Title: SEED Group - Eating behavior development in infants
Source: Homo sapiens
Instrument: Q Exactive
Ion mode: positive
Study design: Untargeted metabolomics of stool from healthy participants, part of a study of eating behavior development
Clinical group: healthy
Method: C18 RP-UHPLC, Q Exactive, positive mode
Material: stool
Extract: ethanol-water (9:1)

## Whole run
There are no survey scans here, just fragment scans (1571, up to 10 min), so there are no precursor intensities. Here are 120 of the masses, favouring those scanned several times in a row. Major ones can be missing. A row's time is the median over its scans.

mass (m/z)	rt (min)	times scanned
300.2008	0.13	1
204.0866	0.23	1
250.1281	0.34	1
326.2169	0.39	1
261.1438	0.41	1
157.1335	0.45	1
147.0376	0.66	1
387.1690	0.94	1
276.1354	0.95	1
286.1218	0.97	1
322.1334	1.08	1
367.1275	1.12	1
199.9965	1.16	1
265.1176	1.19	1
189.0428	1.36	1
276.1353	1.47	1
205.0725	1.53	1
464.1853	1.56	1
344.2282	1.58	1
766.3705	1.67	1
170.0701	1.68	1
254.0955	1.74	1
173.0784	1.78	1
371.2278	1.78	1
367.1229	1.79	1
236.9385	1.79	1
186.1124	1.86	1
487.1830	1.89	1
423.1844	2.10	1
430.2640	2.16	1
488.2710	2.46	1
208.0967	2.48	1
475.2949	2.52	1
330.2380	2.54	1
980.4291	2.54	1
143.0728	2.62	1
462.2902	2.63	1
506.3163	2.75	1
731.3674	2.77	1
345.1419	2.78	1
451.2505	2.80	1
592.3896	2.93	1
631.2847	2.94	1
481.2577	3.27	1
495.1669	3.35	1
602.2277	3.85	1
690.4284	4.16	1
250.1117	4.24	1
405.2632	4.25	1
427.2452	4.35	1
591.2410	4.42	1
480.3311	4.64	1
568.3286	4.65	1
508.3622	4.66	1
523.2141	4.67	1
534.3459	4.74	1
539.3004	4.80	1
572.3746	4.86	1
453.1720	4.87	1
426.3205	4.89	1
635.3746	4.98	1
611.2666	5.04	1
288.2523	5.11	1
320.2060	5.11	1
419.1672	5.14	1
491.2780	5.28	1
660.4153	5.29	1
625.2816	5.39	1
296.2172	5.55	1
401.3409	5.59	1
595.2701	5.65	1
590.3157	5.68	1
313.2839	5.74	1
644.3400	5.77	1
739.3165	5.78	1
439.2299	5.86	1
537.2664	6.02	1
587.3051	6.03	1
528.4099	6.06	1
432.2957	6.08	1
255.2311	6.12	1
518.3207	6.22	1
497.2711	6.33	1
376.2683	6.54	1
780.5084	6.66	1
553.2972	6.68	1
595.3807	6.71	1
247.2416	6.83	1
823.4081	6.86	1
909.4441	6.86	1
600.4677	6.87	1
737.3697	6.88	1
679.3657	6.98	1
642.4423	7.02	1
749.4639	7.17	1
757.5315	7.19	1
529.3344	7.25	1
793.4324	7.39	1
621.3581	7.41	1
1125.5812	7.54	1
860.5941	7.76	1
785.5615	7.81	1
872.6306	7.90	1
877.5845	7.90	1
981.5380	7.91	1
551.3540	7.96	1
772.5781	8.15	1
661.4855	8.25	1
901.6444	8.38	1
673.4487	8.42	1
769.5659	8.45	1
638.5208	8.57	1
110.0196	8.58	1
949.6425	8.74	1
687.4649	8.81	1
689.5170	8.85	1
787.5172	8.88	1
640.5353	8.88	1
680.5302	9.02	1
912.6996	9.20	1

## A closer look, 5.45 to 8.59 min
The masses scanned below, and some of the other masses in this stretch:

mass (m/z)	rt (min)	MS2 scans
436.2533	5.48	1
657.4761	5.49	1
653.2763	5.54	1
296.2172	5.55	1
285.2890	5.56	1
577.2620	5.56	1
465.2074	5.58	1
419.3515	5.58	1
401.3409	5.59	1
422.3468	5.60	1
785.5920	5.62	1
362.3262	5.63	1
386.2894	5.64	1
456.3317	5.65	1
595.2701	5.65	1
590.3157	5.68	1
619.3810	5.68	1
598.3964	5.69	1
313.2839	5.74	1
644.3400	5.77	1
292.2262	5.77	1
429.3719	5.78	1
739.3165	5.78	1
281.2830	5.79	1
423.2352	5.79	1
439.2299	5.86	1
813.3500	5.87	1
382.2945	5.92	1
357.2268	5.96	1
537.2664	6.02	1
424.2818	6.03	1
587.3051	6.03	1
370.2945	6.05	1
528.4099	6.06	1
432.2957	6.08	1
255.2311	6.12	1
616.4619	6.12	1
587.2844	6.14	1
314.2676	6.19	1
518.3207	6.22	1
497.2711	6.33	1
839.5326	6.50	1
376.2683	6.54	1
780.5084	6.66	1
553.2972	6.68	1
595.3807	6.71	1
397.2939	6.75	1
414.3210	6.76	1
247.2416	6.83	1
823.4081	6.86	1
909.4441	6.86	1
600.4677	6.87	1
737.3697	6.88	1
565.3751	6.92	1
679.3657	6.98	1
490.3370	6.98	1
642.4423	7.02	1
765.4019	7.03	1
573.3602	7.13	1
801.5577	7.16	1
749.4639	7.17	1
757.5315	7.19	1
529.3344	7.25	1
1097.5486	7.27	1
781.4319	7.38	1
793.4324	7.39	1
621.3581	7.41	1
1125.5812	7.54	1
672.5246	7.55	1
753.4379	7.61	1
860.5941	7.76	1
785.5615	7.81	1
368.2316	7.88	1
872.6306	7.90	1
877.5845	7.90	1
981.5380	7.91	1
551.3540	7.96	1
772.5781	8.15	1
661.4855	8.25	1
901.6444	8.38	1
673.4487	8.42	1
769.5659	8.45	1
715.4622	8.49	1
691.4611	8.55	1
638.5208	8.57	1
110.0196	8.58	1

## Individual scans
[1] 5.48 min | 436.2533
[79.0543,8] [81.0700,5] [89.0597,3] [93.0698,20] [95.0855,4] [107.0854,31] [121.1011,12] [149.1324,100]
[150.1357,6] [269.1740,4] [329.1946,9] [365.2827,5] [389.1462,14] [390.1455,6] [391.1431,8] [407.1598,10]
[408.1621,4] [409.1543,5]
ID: Ion C20H38NO9+, likely [M+NH4]+ of C20H34O9; structure open. Confidence 0.93.
Peak formulas, by exact mass:
- m/z 79.0543 C6H7+
- m/z 81.0700 C6H9+
- m/z 93.0698 C7H9+
- m/z 107.0854 C8H11+
- m/z 121.1011 C9H13+
- m/z 149.1324 C11H17+
- m/z 329.1946 C17H29O6+

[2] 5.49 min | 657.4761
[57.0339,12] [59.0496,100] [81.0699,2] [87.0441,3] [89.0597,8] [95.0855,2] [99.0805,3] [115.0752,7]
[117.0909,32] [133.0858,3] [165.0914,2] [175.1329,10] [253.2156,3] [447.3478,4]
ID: PPG (11), CC(O)COC(C)COC(C)COC(C)COC(C)COC(C)COC(C)COC(C)COC(C)COC(C)COC(C)CO; C33H68O12, [M+H]+. No standard was run. Confidence 0.92. Likely class: Organooxygen compounds.
Peak formulas, by exact mass:
- m/z 57.0339 C3H5O+
- m/z 59.0496 C3H7O+
- m/z 89.0597 C4H9O2+ (piece *COC(C)CO)
- m/z 115.0752 C6H11O2+
- m/z 117.0909 C6H13O2+
- m/z 175.1329 C9H19O3+
Candidates for C33H68O12 [M+H]+, with the chance of each:
- PPG (11), CC(O)COC(C)COC(C)COC(C)COC(C)COC(C)COC(C)COC(C)COC(C)COC(C)COC(C)CO: 0.92
- not listed: 0.08

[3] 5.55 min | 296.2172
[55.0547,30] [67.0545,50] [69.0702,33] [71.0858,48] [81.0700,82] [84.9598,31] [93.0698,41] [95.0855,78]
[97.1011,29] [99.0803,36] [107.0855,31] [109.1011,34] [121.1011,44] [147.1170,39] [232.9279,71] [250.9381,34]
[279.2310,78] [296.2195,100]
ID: Small ions: 147.1170 C11H15+, 121.1011 C9H13+, 109.1011 C8H13+, 107.0855 C8H11+, 97.1011 C7H13+, 95.0855 C7H11+, 93.0698 C7H9+, 81.0700 C6H9+, 71.0858 C5H11+, 69.0702 C5H9+, 67.0545 C5H7+, 55.0547 C4H7+.

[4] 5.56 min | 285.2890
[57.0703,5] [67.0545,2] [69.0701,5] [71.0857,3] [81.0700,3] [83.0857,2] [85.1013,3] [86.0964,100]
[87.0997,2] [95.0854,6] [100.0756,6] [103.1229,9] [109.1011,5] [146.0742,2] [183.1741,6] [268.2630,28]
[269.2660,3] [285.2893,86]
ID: Ion C17H37N2O+, likely [M+H]+ of C17H36N2O; structure open. Confidence 0.99. Likely class: Fatty Acyls.
Peak formulas, by exact mass:
- m/z 57.0703 C4H9+
- m/z 69.0701 C5H9+
- m/z 86.0964 C5H12N+
- m/z 95.0854 C7H11+
- m/z 100.0756 C5H10NO+
- m/z 103.1229 C5H15N2+
- m/z 109.1011 C8H13+
- m/z 183.1741 C12H23O+
- m/z 268.2630 C17H34NO+
- m/z 285.2893 precursor
Candidates for C17H36N2O [M+H]+, with the chance of each:
- N-(5-aminopentyl)dodecanamide, CCCCCCCCCCCC(=O)NCCCCCN (in silico): 0.09
- 7-amino-N-decylheptanamide, CCCCCCCCCCNC(=O)CCCCCCN: 0.05
- N-(6-aminohexyl)undecanamide, CCCCCCCCCCC(=O)NCCCCCCN: 0.03
- not listed: 0.83

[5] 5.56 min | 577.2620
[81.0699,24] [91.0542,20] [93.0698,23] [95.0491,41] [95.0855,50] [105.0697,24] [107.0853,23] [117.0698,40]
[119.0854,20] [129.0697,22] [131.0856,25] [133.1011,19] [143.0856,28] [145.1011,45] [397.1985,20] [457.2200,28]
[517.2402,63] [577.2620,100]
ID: Ion C28H42NaO11+, likely [M+Na]+ of C28H42O11; structure open. Confidence 0.92.
Peak formulas, by exact mass:
- m/z 81.0699 C6H9+
- m/z 91.0542 C7H7+
- m/z 93.0698 C7H9+
- m/z 95.0491 C6H7O+
- m/z 95.0855 C7H11+
- m/z 105.0697 C8H9+
- m/z 107.0853 C8H11+
- m/z 117.0698 C9H9+
- m/z 119.0854 C9H11+
- m/z 129.0697 C10H9+
- m/z 131.0856 C10H11+
- m/z 143.0856 C11H11+
- m/z 145.1011 C11H13+
- m/z 397.1985 C22H30NaO5+
- m/z 517.2402 C26H38NaO9+
- m/z 577.2620 precursor

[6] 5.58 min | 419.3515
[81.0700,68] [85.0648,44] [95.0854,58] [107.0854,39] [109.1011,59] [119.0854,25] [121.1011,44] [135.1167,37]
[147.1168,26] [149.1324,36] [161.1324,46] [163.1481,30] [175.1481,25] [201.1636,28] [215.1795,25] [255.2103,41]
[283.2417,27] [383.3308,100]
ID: The ion is C27H47O3+. Confidence 1.00. Likely class: Steroids and steroid derivatives.
Peak formulas, by exact mass:
- m/z 81.0700 C6H9+
- m/z 85.0648 C5H9O+
- m/z 95.0854 C7H11+
- m/z 107.0854 C8H11+
- m/z 109.1011 C8H13+
- m/z 119.0854 C9H11+
- m/z 121.1011 C9H13+
- m/z 135.1167 C10H15+
- m/z 147.1168 C11H15+
- m/z 149.1324 C11H17+
- m/z 161.1324 C12H17+
- m/z 163.1481 C12H19+
- m/z 175.1481 C13H19+
- m/z 201.1636 C15H21+
- m/z 215.1795 C16H23+
- m/z 383.3308 C27H43O+

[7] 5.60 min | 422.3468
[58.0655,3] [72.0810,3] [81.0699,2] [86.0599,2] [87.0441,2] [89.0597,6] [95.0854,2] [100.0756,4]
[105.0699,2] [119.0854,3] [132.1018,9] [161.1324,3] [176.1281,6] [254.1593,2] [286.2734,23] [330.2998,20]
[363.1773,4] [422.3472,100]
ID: The ion is C22H48NO6+. Confidence 0.96.
Peak formulas, by exact mass:
- m/z 58.0655 C3H8N+
- m/z 72.0810 C4H10N+
- m/z 81.0699 C6H9+
- m/z 86.0599 C4H8NO+
- m/z 87.0441 C4H7O2+
- m/z 95.0854 C7H11+
- m/z 100.0756 C5H10NO+
- m/z 105.0699 C8H9+
- m/z 119.0854 C9H11+
- m/z 132.1018 C6H14NO2+
- m/z 161.1324 C12H17+
- m/z 176.1281 C8H18NO3+
- m/z 254.1593 C10H24NO6+
- m/z 286.2734 C17H36NO2+
- m/z 330.2998 C19H40NO3+
- m/z 422.3472 precursor

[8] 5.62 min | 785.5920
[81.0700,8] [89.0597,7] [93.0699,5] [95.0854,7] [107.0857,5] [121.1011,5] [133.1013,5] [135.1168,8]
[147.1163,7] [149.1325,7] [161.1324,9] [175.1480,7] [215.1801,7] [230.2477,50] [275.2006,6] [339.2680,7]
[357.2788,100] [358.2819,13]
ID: The ion is C48H81O8+. Confidence 1.00. Likely class: Steroids and steroid derivatives.
Peak formulas, by exact mass:
- m/z 81.0700 C6H9+
- m/z 93.0699 C7H9+
- m/z 95.0854 C7H11+
- m/z 107.0857 C8H11+
- m/z 121.1011 C9H13+
- m/z 135.1168 C10H15+
- m/z 147.1163 C11H15+
- m/z 149.1325 C11H17+
- m/z 161.1324 C12H17+
- m/z 175.1480 C13H19+
- m/z 215.1801 C16H23+
- m/z 275.2006 C18H27O2+
- m/z 339.2680 C24H35O+
- m/z 357.2788 C24H37O2+
Candidates for C24H40O4 [2M+H]+, with the chance of each:
- ChenoDeoxyCholic acid, CC(CCC(=O)O)C1CCC2C3C(O)CC4CC(O)CCC4(C)C3CCC12C: 0.26
- Hyodeoxycholic acid, CC(CCC(=O)O)C1CCC2C3CC(O)C4CC(O)CCC4(C)C3CCC12C: 0.15
- 1beta,3alpha-Dihydroxy-5beta-cholan-24-oic Acid, CC(CCC(=O)O)C1CCC2C3CCC4CC(O)CC(O)C4(C)C3CCC12C: 0.05
- CC(CCC(=O)O)C1CCC2C3CCC4CC(O)CCC4(C)C3C(O)CC12C: 0.05
- CC(CCC(=O)O)C1CCC2C3CCC4CCC(O)C(O)C4(C)C3CCC12C: 0.04
- not listed: 0.45

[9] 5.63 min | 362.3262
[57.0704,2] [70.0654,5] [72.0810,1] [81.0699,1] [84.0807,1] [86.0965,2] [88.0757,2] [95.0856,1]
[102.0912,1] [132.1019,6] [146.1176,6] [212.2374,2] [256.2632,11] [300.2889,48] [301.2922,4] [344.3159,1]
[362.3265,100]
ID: The ion is C20H44NO4+. Confidence 1.00. Likely class: Organonitrogen compounds.
Peak formulas, by exact mass:
- m/z 70.0654 C4H8N+
- m/z 88.0757 C4H10NO+
- m/z 132.1019 C6H14NO2+
- m/z 146.1176 C7H16NO2+
- m/z 212.2374 C14H30N+
- m/z 256.2632 C16H34NO+
- m/z 300.2889 C18H38NO2+
- m/z 362.3265 precursor

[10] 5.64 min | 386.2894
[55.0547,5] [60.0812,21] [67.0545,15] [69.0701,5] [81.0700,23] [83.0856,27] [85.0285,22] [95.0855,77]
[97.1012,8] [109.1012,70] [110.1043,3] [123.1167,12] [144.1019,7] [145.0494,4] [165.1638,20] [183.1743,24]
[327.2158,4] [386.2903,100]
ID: The ion is C21H40NO5+. Confidence 1.00.
Peak formulas, by exact mass:
- m/z 55.0547 C4H7+
- m/z 60.0812 C3H10N+
- m/z 67.0545 C5H7+
- m/z 69.0701 C5H9+
- m/z 81.0700 C6H9+
- m/z 83.0856 C6H11+
- m/z 85.0285 C4H5O2+
- m/z 95.0855 C7H11+
- m/z 97.1012 C7H13+
- m/z 109.1012 C8H13+
- m/z 123.1167 C9H15+
- m/z 144.1019 C7H14NO2+
- m/z 145.0494 C6H9O4+
- m/z 165.1638 C12H21+
- m/z 183.1743 C12H23O+
- m/z 327.2158 C18H31O5+
- m/z 386.2903 precursor

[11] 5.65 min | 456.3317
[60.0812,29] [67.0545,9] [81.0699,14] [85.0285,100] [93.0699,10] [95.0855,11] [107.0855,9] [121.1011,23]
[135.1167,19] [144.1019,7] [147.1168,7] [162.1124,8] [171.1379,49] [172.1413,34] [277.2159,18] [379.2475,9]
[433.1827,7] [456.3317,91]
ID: CAR 18:2;O2, C25H45NO6, [M+H]+; acylcarnitine by its class-specific fragments.
Peak formulas, by exact mass:
- m/z 60.0812 C3H10N+
- m/z 67.0545 C5H7+
- m/z 81.0699 C6H9+
- m/z 85.0285 C4H5O2+
- m/z 93.0699 C7H9+
- m/z 95.0855 C7H11+
- m/z 107.0855 C8H11+
- m/z 121.1011 C9H13+
- m/z 135.1167 C10H15+
- m/z 144.1019 C7H14NO2+
- m/z 147.1168 C11H15+
- m/z 162.1124 C7H16NO3+
- m/z 171.1379 C10H19O2+
- m/z 277.2159 C18H29O2+
- m/z 379.2475 C22H35O5+
- m/z 456.3317 precursor

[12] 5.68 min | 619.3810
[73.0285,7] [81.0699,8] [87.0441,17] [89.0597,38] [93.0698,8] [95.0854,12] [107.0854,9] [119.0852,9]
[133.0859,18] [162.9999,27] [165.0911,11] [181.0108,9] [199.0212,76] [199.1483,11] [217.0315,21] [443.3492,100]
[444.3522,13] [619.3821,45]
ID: Ion C33H56NaO9+, likely [M+Na]+ of C33H56O9; structure open. Confidence 0.93.
Peak formulas, by exact mass:
- m/z 73.0285 C3H5O2+
- m/z 81.0699 C6H9+
- m/z 87.0441 C4H7O2+
- m/z 93.0698 C7H9+
- m/z 95.0854 C7H11+
- m/z 107.0854 C8H11+
- m/z 119.0852 C9H11+
- m/z 162.9999 C6H4NaO4+
- m/z 165.0911 C10H13O2+
- m/z 181.0108 C6H6NaO5+
- m/z 199.0212 C6H8NaO6+
- m/z 199.1483 C15H19+
- m/z 217.0315 C6H10NaO7+
- m/z 443.3492 C27H48NaO3+
- m/z 619.3821 precursor

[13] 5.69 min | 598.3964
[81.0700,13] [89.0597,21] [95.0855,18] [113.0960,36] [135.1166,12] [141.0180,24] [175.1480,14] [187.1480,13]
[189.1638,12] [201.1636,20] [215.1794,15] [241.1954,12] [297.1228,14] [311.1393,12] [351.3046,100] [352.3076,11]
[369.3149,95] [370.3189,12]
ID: Small ions: 135.1166 C10H15+, 113.0960 C7H13O+, 95.0855 C7H11+, 89.0597 C4H9O2+, 81.0700 C6H9+. Possible markers: 89.0597 (polyethylene glycol unit).

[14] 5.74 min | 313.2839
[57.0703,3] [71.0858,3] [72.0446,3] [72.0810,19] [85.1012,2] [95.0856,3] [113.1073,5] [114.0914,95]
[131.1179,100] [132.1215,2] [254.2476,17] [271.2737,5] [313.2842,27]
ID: The ion is C18H37N2O2+. Confidence 0.97. Likely class: Carboximidic acids and derivatives.
Peak formulas, by exact mass:
- m/z 72.0810 C4H10N+
- m/z 113.1073 C6H13N2+
- m/z 114.0914 C6H12NO+
- m/z 131.1179 C6H15N2O+
- m/z 254.2476 C16H32NO+
- m/z 271.2737 C16H35N2O+
- m/z 313.2842 precursor

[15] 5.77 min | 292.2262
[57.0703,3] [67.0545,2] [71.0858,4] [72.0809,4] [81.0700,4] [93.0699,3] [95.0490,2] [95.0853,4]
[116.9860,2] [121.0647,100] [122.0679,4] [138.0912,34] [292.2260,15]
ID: C18H29NO2, seen as [M+H]+. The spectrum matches N-[2-(4-hydroxyphenyl)ethyl]decanamide, CCCCCCCCCC(=O)NCCc1ccc(O)cc1 (MSI level 2). Compound class: Benzenoids > Phenols.
Peak formulas, by exact mass:
- m/z 57.0703 C4H9+ (piece *CCCC)
- m/z 67.0545 C5H7+
- m/z 71.0858 C5H11+ (piece *CCCCC)
- m/z 81.0700 C6H9+
- m/z 93.0699 C7H9+
- m/z 95.0853 C7H11+
- m/z 121.0647 C8H9O+ (piece *CCc1ccc(O)cc1)
- m/z 138.0912 C8H12NO+ (piece *NCCc1ccc(O)cc1)
- m/z 292.2260 precursor

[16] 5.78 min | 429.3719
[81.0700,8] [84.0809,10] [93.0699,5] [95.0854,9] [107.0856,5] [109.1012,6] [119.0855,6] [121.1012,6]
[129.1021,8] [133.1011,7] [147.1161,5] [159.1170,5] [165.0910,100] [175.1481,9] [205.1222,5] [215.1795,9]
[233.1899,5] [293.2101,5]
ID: Level 4: C29H49O2+.
Peak formulas, by exact mass:
- m/z 81.0700 C6H9+
- m/z 93.0699 C7H9+
- m/z 95.0854 C7H11+
- m/z 107.0856 C8H11+
- m/z 109.1012 C8H13+
- m/z 119.0855 C9H11+
- m/z 121.1012 C9H13+
- m/z 147.1161 C11H15+
- m/z 159.1170 C12H15+
- m/z 165.0910 C10H13O2+
- m/z 175.1481 C13H19+
- m/z 205.1222 C13H17O2+
- m/z 215.1795 C16H23+
- m/z 233.1899 C16H25O+

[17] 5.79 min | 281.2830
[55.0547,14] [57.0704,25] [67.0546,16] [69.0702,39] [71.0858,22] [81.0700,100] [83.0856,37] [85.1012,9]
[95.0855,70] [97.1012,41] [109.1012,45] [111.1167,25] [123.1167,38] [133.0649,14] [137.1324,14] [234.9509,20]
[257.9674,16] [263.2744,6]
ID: The ion is C19H37O+. Confidence 1.00.
Peak formulas, by exact mass:
- m/z 55.0547 C4H7+
- m/z 57.0704 C4H9+
- m/z 67.0546 C5H7+
- m/z 69.0702 C5H9+
- m/z 71.0858 C5H11+
- m/z 81.0700 C6H9+
- m/z 83.0856 C6H11+
- m/z 85.1012 C6H13+
- m/z 95.0855 C7H11+
- m/z 97.1012 C7H13+
- m/z 109.1012 C8H13+
- m/z 111.1167 C8H15+
- m/z 123.1167 C9H15+
- m/z 137.1324 C10H17+

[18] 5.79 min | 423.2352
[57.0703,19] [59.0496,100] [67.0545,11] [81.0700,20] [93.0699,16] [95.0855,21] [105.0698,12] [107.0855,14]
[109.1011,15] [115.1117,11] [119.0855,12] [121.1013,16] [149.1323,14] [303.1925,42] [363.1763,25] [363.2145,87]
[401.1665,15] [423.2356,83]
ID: Ion C21H36NaO7+, likely [M+Na]+ of C21H36O7; structure open. Confidence 0.92.
Peak formulas, by exact mass:
- m/z 57.0703 C4H9+
- m/z 59.0496 C3H7O+
- m/z 67.0545 C5H7+
- m/z 81.0700 C6H9+
- m/z 93.0699 C7H9+
- m/z 95.0855 C7H11+
- m/z 105.0698 C8H9+
- m/z 107.0855 C8H11+
- m/z 109.1011 C8H13+
- m/z 115.1117 C7H15O+
- m/z 119.0855 C9H11+
- m/z 121.1013 C9H13+
- m/z 149.1323 C11H17+
- m/z 303.1925 C17H28NaO3+
- m/z 363.1763 C18H28NaO6+
- m/z 363.2145 C19H32NaO5+
- m/z 423.2356 precursor

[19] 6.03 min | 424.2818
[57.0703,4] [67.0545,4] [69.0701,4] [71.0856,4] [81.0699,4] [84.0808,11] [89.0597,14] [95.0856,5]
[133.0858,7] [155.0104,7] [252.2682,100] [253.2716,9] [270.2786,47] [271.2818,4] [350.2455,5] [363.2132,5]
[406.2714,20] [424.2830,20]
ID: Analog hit: LPE O-16:1 | [M+H]+ | delta -14.0157 | -CH2. That gives C20H42NO6P ([M+H]+). Suggests one CH2 fewer (demethylated form or lower homolog). Treat the relationship as a lead only.
Peak formulas, by exact mass:
- m/z 67.0545 C5H7+
- m/z 69.0701 C5H9+
- m/z 71.0856 C5H11+
- m/z 81.0699 C6H9+
- m/z 84.0808 C5H10N+
- m/z 89.0597 C4H9O2+
- m/z 95.0856 C7H11+
- m/z 155.0104 C3H8O5P+
- m/z 252.2682 C17H34N+
- m/z 270.2786 C17H36NO+
- m/z 350.2455 C17H37NO4P+
- m/z 406.2714 C20H41NO5P+
- m/z 424.2830 precursor

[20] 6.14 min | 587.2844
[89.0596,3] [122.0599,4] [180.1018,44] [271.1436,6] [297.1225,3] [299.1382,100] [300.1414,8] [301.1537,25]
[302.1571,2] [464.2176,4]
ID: Ion C33H39N4O6+, likely [M+H]+ of C33H38N4O6; structure open. Confidence 0.98. Likely class: Tetrapyrroles and derivatives.
Peak formulas, by exact mass:
- m/z 122.0599 C7H8NO+
- m/z 180.1018 C10H14NO2+
- m/z 271.1436 C16H19N2O2+
- m/z 299.1382 C17H19N2O3+
- m/z 301.1537 C17H21N2O3+
Candidates for C33H38N4O6 [M+H]+, with the chance of each:
- C=CC1=C(C)C(=Cc2[nH]c(Cc3[nH]c(CC4NC(=O)C(C)=C4C=C)c(C)c3CCC(=O)O)c(CCC(=O)O)c2C)NC1=O: 0.44
- not listed: 0.56

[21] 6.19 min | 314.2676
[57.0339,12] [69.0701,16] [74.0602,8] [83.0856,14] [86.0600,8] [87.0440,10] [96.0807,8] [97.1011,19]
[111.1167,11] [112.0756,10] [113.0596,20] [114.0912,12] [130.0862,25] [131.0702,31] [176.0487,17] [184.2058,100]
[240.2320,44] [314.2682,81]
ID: Ion C18H36NO3+, likely [M+H]+ of C18H35NO3; structure open. Confidence 0.77.
Peak formulas, by exact mass:
- m/z 57.0339 C3H5O+
- m/z 69.0701 C5H9+
- m/z 74.0602 C3H8NO+
- m/z 83.0856 C6H11+
- m/z 86.0600 C4H8NO+
- m/z 87.0440 C4H7O2+
- m/z 96.0807 C6H10N+
- m/z 97.1011 C7H13+
- m/z 111.1167 C8H15+
- m/z 112.0756 C6H10NO+
- m/z 113.0596 C6H9O2+
- m/z 114.0912 C6H12NO+
- m/z 130.0862 C6H12NO2+
- m/z 131.0702 C6H11O3+
- m/z 184.2058 C12H26N+
- m/z 240.2320 C15H30NO+
- m/z 314.2682 precursor

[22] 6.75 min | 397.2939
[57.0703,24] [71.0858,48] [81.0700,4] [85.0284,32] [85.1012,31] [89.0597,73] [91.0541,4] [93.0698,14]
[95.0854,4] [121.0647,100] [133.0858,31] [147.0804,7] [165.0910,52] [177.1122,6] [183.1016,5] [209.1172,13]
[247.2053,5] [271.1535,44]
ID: Ion C23H41O5+, likely [M+H]+ of C23H40O5; structure open. Confidence 0.98.
Peak formulas, by exact mass:
- m/z 57.0703 C4H9+
- m/z 71.0858 C5H11+
- m/z 85.0284 C4H5O2+
- m/z 85.1012 C6H13+
- m/z 91.0541 C7H7+
- m/z 93.0698 C7H9+
- m/z 95.0854 C7H11+
- m/z 121.0647 C8H9O+
- m/z 147.0804 C10H11O+
- m/z 165.0910 C10H13O2+
- m/z 183.1016 C10H15O3+
- m/z 209.1172 C12H17O3+
- m/z 247.2053 C17H27O+
- m/z 271.1535 C14H23O5+
Candidates for C23H40O5 [M+H]+, with the chance of each:
- CCCCCCC(C)(C)c1ccc(OCCOCCOCCOCCO)cc1: 0.17
- nonoxynol 4, CCCCCCCCCc1ccc(OCCOCCOCCOCCO)cc1: 0.15
- not listed: 0.68

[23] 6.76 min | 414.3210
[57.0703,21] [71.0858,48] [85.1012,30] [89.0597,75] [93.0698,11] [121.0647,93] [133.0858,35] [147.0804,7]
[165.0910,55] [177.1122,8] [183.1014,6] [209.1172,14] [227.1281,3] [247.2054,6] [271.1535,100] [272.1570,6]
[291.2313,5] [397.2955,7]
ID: Elutes with scan 22, and together they fit one molecule, C23H40O5, as [M+H]+ there and [M+NH4]+ here. [M+NH4]+ of C23H40O5; a weak lead is nonoxynol 4, CCCCCCCCCc1ccc(OCCOCCOCCOCCO)cc1 or something close to it. Confidence 0.51.
Peak formulas, by exact mass:
- m/z 57.0703 C4H9+
- m/z 71.0858 C5H11+
- m/z 85.1012 C6H13+
- m/z 93.0698 C7H9+
- m/z 121.0647 C8H9O+
- m/z 147.0804 C10H11O+
- m/z 165.0910 C10H13O2+
- m/z 183.1014 C10H15O3+
- m/z 209.1172 C12H17O3+
- m/z 271.1535 C14H23O5+
- m/z 397.2955 C23H41O5+

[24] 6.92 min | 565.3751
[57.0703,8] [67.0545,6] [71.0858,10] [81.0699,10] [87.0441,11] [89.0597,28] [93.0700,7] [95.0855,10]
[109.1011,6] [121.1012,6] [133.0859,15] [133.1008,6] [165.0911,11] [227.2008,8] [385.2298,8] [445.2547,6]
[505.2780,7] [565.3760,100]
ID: Small ions: 121.1012 C9H13+, 109.1011 C8H13+, 95.0855 C7H11+, 93.0700 C7H9+, 89.0597 C4H9O2+, 87.0441 C4H7O2+, 81.0699 C6H9+, 71.0858 C5H11+, 67.0545 C5H7+, 57.0703 C4H9+. Possible markers: 89.0597 (polyethylene glycol unit).

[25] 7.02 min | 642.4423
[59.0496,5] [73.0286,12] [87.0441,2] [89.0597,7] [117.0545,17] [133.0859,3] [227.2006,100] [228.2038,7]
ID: Ion C31H64NO12+, likely [M+NH4]+ of C31H60O12; structure open. Confidence 0.77.
Peak formulas, by exact mass:
- m/z 59.0496 C3H7O+
- m/z 73.0286 C3H5O2+
- m/z 89.0597 C4H9O2+
- m/z 117.0545 C5H9O3+
- m/z 227.2006 C14H27O2+
Candidates for C31H60O12 [M+NH4]+, with the chance of each:
- CCCCCCCCCCCC(=O)OCCOCCOCCOCCOCCOCCOCCOCCOCCC(=O)O: 0.48
- CCCCCCCCCCCC(=O)OCCOCCOCCOCCOCCOCCOCCOCCOCC(=O)OC: 0.18
- not listed: 0.34

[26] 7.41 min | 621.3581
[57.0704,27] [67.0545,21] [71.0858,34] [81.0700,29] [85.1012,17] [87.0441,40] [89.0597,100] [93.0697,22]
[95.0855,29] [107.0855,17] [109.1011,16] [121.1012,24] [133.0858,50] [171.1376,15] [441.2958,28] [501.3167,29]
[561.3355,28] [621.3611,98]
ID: Losses from the precursor: C6H12O6 to 441.2958. Small ions: 171.1376 C10H19O2+, 121.1012 C9H13+, 109.1011 C8H13+, 107.0855 C8H11+, 95.0855 C7H11+, 93.0697 C7H9+, 89.0597 C4H9O2+, 87.0441 C4H7O2+, 85.1012 C6H13+, 81.0700 C6H9+, 71.0858 C5H11+, 67.0545 C5H7+, 57.0704 C4H9+. Possible markers: 89.0597 (polyethylene glycol unit). Candidate ion formulas, none certain: C29H53N2O12+, score 0.38. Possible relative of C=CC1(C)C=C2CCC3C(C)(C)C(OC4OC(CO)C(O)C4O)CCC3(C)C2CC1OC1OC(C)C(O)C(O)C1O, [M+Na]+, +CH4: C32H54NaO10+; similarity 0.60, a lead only.

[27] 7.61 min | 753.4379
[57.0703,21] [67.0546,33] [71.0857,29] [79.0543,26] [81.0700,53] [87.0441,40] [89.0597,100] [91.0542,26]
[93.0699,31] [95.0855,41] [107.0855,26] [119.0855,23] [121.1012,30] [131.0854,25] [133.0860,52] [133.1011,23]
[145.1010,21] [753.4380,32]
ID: Small ions: 145.1010 C11H13+, 131.0854 C10H11+, 121.1012 C9H13+, 119.0855 C9H11+, 107.0855 C8H11+, 95.0855 C7H11+, 93.0699 C7H9+, 91.0542 C7H7+, 89.0597 C4H9O2+, 87.0441 C4H7O2+, 81.0700 C6H9+, 79.0543 C6H7+, 71.0857 C5H11+, 67.0546 C5H7+, 57.0703 C4H9+. Possible markers: 91.0542 (benzyl or tropylium), 89.0597 (polyethylene glycol unit). Candidate ion formulas, none certain: C35H65N2O15+, score 0.26.

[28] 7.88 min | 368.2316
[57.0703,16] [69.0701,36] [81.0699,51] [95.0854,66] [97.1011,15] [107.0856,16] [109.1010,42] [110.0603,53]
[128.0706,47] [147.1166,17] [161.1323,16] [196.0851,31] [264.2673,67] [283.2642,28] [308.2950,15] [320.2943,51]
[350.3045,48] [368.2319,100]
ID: Small ions: 161.1323 C12H17+, 147.1166 C11H15+, 128.0706 C6H10NO2+, 110.0603 C6H8NO+, 109.1010 C8H13+, 107.0856 C8H11+, 97.1011 C7H13+, 95.0854 C7H11+, 81.0699 C6H9+, 69.0701 C5H9+, 57.0703 C4H9+.

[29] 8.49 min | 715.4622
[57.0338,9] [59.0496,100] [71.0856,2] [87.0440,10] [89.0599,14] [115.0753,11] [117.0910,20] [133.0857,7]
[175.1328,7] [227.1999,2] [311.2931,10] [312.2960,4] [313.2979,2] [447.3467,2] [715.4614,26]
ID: Candidate ion formulas, none certain: C38H67O12+, score 0.68. Top candidate: [M+H]+ of C38H66O12. Assuming C38H67O12+: peaks explained: 311.2931 C20H39O2+, 175.1328 C9H19O3+, 117.0910 C6H13O2+, 115.0753 C6H11O2+, 89.0599 C4H9O2+, 87.0440 C4H7O2+, 59.0496 C3H7O+, 57.0338 C3H5O+.

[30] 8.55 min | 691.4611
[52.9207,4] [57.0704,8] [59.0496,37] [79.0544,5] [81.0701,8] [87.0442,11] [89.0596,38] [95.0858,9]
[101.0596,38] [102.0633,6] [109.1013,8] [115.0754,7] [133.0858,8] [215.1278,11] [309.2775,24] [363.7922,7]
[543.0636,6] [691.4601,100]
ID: Candidate ion formulas, none certain: C36H67O12+, score 0.68. Top candidate: [M+H]+ of C36H66O12. Assuming C36H67O12+: fragments: 309.2775 C20H37O2+, 215.1278 C11H19O4+, 115.0754 C6H11O2+, 109.1013 C8H13+, 101.0596 C5H9O2+, 95.0858 C7H11+, 89.0596 C4H9O2+, 87.0442 C4H7O2+, 81.0701 C6H9+, 79.0544 C6H7+, 59.0496 C3H7O+, 57.0704 C4H9+.

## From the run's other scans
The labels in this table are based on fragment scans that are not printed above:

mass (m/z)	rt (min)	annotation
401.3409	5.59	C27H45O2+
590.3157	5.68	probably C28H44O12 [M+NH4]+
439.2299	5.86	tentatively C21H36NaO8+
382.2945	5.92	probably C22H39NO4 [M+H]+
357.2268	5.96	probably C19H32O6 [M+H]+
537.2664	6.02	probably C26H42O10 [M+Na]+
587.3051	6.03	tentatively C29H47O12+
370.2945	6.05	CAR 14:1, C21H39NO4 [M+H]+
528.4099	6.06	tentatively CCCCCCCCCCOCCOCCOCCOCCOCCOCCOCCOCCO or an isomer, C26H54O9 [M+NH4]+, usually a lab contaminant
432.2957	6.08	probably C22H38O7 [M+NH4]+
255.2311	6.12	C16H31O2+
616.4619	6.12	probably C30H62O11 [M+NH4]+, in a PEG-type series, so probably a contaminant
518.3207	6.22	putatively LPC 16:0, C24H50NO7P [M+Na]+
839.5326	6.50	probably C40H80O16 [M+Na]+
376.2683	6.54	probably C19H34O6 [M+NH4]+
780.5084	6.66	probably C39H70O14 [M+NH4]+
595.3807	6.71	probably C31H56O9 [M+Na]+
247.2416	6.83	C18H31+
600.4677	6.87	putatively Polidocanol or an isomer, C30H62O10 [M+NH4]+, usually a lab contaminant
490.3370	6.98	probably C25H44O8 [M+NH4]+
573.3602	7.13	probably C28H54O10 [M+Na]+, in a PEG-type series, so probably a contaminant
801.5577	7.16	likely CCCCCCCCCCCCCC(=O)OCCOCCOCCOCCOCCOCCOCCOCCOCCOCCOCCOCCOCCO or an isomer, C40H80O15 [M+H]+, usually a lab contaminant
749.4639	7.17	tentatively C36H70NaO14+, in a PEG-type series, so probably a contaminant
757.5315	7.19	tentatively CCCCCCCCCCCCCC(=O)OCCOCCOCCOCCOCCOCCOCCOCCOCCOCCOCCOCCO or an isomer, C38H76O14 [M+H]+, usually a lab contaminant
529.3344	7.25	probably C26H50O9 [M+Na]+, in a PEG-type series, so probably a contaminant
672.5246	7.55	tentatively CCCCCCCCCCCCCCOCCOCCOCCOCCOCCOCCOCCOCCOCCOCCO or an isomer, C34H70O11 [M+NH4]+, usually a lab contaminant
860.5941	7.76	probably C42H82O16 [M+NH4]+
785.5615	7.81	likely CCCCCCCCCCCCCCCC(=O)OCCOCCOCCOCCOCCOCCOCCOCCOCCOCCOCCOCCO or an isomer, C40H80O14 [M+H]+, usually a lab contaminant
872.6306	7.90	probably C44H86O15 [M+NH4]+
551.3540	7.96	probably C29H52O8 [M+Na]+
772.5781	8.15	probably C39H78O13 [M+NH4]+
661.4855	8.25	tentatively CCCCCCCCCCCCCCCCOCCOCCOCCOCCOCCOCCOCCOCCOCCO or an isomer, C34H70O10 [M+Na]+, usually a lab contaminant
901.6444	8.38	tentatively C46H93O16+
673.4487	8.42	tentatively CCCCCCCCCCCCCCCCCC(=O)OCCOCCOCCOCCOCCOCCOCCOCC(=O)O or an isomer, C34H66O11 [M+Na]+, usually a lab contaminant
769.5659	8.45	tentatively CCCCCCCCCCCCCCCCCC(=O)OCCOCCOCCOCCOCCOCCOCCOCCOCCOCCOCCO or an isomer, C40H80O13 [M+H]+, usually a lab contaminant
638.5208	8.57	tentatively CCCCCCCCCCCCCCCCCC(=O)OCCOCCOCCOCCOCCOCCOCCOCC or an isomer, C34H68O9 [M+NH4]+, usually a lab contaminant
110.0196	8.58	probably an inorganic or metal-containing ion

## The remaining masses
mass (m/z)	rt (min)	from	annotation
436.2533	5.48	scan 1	probably C20H34O9 [M+NH4]+
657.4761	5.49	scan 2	PPG (11), C33H68O12 [M+H]+, usually a lab contaminant
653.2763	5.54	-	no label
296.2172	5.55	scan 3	no label
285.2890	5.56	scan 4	probably C17H36N2O [M+H]+
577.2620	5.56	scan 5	probably C28H42O11 [M+Na]+
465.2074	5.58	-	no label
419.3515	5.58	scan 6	C27H47O3+
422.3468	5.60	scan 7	C22H48NO6+
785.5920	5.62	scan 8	C48H81O8+
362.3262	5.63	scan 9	C20H44NO4+
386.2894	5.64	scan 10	C21H40NO5+
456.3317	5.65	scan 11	CAR 18:2;O2, C25H45NO6 [M+H]+
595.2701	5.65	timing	probably [M+Na]+ of the molecule that gives 590.3157 (C28H44O12)
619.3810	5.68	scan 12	probably C33H56O9 [M+Na]+
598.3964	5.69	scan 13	no label
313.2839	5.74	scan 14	C18H37N2O2+
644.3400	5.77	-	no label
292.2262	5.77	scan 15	putatively N-[2-(4-hydroxyphenyl)ethyl]decanamide, C18H29NO2 [M+H]+
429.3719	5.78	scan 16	C29H49O2+
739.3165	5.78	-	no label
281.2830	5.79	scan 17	C19H37O+
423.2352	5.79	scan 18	probably C21H36O7 [M+Na]+
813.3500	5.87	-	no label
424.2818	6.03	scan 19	probably C20H42NO6P [M+H]+
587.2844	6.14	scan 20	probably C33H38N4O6 [M+H]+
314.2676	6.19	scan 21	probably C18H35NO3 [M+H]+
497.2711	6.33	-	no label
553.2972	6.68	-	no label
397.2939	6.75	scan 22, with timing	probably [M+H]+ of the molecule that gives 414.3210 (tentatively nonoxynol 4 or an isomer), usually a lab contaminant
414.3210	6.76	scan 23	tentatively nonoxynol 4 or an isomer, C23H40O5 [M+NH4]+, usually a lab contaminant
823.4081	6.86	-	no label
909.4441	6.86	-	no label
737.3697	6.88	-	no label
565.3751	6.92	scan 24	no label
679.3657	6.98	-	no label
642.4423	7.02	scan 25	probably C31H60O12 [M+NH4]+
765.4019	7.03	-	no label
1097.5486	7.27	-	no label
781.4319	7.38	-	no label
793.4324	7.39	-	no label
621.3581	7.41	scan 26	no label
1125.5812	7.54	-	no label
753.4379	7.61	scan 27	no label
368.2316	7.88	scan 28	no label
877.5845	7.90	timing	probably [M+Na]+ of the molecule that gives 872.6306 (C44H86O15)
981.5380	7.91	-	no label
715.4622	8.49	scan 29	no label
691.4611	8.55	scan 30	no label

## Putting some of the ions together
- At 5.68 min, 2 masses probably come from one molecule, C28H44O12: 590.3157 [M+NH4]+ and 595.2701 [M+Na]+.
- At 6.76 min, 2 masses probably come from one molecule, tentatively nonoxynol 4 or an isomer (C23H40O5), usually a lab contaminant: 414.3210 [M+NH4]+ and 397.2939 [M+H]+.
- At 7.90 min, 2 masses probably come from one molecule, C44H86O15: 872.6306 [M+NH4]+ and 877.5845 [M+Na]+.